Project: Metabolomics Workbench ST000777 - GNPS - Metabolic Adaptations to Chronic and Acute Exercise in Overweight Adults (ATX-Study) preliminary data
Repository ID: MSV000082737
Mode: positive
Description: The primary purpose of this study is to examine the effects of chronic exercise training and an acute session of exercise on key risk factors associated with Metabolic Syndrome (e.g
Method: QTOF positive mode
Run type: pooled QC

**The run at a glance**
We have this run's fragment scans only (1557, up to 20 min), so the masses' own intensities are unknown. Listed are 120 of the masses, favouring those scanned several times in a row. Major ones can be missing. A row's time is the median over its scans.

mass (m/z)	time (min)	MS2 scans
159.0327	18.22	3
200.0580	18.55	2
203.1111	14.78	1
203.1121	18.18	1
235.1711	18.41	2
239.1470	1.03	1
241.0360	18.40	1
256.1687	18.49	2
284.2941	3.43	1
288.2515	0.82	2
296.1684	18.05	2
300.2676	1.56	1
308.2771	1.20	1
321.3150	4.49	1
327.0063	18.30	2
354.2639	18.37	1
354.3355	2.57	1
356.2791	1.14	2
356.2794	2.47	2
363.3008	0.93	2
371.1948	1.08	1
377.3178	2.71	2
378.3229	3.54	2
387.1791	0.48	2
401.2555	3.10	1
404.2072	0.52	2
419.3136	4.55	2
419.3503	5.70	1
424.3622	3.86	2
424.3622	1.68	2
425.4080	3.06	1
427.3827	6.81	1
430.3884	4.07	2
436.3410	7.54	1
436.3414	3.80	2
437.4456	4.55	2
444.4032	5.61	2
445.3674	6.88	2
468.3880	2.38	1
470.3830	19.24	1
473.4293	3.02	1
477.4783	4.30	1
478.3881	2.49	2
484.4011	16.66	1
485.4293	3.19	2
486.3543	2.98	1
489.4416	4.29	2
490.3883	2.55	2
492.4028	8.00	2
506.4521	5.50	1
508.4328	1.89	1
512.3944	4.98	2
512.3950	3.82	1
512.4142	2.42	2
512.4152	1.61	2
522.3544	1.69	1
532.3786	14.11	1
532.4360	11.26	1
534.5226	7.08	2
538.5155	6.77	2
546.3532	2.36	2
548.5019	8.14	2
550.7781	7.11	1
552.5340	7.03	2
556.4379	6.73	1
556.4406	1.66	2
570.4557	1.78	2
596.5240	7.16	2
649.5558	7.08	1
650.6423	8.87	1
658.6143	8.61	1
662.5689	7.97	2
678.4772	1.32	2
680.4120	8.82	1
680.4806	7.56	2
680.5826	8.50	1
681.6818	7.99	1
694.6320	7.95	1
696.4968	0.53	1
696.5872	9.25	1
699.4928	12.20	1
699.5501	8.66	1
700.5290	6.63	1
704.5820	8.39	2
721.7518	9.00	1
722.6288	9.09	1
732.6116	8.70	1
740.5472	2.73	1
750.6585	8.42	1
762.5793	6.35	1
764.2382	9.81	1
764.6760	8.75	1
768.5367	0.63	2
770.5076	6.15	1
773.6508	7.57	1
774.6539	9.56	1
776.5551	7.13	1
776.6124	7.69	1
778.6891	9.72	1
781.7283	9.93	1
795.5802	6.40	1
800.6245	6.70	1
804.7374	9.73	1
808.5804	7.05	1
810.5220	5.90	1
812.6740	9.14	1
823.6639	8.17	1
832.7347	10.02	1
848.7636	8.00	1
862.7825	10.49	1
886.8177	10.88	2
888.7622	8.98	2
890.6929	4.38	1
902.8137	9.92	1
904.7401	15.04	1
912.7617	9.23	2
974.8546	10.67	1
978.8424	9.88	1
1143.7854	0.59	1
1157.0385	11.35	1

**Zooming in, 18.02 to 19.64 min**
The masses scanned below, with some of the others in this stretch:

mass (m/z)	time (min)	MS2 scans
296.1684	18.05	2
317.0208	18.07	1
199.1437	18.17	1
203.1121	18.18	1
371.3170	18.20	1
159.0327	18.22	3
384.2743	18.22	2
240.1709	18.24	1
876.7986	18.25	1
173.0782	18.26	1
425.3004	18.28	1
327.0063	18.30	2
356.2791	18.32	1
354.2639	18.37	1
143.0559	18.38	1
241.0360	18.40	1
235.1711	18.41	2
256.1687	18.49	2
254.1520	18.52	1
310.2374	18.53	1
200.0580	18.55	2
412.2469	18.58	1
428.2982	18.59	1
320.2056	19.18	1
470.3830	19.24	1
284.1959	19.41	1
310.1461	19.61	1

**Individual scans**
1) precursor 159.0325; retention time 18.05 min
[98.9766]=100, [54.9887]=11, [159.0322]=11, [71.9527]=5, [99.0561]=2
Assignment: Likely inorganic or metal-containing ion. Estimated probability 0.80.

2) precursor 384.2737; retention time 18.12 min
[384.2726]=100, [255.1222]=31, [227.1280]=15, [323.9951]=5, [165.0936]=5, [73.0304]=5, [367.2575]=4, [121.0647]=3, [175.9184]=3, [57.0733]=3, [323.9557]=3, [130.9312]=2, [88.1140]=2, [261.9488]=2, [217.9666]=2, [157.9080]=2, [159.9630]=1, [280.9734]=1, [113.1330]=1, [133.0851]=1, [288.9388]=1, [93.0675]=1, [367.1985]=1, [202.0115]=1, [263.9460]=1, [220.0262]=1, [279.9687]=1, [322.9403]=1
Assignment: Best ion formula, uncertain: C21H38NO5+. Estimated probability 0.86.
Peak formulas, by exact mass: 384.2726 C21H38NO5+ precursor; 255.1222 C13H19O5+; 227.1280 C12H19O4+; 121.0647 C8H9O+; 113.1330 C8H17+

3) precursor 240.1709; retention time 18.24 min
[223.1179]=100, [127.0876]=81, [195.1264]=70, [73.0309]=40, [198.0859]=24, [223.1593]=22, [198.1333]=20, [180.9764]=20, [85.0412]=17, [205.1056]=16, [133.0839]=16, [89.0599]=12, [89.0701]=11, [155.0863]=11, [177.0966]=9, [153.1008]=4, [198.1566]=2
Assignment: By mass alone: 89.0701 C3H9N2O+, 89.0599 C4H9O2+.

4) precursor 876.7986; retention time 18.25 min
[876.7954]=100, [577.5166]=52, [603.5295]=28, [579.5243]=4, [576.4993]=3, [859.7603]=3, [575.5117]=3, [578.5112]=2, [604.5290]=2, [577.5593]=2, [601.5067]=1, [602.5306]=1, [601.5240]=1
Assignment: C55H102O6, seen as [M+NH4]+: TG 52:2. Only the total of carbons and double bonds is known. Belongs to triacylglycerol.
Peak formulas, by exact mass: 876.7954 C55H106NO6+ precursor; 577.5166 C37H69O4+

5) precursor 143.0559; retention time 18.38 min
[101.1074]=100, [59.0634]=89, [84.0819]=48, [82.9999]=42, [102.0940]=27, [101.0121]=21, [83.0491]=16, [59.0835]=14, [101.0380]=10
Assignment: Not annotated.

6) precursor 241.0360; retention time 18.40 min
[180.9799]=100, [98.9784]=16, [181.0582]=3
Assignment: Likely inorganic or metal-containing ion. Estimated probability 0.80.

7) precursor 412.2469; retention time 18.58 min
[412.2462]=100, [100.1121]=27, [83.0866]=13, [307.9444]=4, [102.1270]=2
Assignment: Best ion formula, uncertain: C25H34NO4+. Estimated probability 0.64.
Peak formulas, by exact mass: 412.2462 C25H34NO4+ precursor; 102.1270 C6H16N+; 100.1121 C6H14N+

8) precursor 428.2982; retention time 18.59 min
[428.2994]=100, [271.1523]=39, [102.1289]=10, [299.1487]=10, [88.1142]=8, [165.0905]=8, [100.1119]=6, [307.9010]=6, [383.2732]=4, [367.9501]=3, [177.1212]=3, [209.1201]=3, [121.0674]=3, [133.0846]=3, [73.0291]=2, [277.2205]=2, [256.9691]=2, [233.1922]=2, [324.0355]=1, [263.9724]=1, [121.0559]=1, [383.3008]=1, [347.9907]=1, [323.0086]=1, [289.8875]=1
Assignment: By mass alone: 100.1119 C6H14N+, 73.0291 C3H5O2+.

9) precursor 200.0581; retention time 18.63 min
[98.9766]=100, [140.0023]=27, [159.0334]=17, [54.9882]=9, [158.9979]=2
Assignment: Reads as calcium adduct ion (CaC7H14NO3+). Estimated probability 0.58.

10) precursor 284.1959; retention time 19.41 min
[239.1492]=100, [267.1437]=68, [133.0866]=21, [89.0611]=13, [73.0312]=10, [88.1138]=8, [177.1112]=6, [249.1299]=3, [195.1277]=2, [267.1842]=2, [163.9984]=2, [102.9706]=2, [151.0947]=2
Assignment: Best ion formula, uncertain: C14H26N3O3+. This spectrum alone may not be enough to confirm it. Much of the strong signal is not assigned to this ion.

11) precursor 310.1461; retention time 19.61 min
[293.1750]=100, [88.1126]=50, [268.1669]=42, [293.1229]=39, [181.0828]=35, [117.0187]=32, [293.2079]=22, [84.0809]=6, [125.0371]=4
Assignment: By mass alone: 88.1126 C5H14N+, 84.0809 C5H10N+.

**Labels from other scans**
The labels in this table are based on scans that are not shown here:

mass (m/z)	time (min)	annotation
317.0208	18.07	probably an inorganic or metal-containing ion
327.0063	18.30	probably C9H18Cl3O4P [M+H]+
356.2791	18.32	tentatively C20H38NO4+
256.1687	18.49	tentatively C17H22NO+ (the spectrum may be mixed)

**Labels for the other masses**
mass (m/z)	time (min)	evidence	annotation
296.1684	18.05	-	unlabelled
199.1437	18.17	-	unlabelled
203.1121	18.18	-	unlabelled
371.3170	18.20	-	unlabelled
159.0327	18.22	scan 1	probably an inorganic or metal-containing ion
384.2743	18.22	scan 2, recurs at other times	tentatively C21H38NO5+ (perhaps background, or a peak's tail)
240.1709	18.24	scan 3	unlabelled
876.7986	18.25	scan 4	putatively TG 52:2, C55H102O6 [M+NH4]+
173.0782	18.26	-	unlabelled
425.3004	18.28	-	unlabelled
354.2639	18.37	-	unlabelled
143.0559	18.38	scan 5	unlabelled
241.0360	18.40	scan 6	probably an inorganic or metal-containing ion
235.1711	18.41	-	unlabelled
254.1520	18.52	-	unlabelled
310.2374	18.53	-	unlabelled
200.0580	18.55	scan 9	probably a calcium adduct ion
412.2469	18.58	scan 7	tentatively C25H34NO4+
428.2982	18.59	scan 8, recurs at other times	unlabelled (perhaps background, or a peak's tail)
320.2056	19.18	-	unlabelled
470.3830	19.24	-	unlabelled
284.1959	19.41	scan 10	tentatively C14H26N3O3+ (the spectrum may be mixed)
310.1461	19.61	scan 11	unlabelled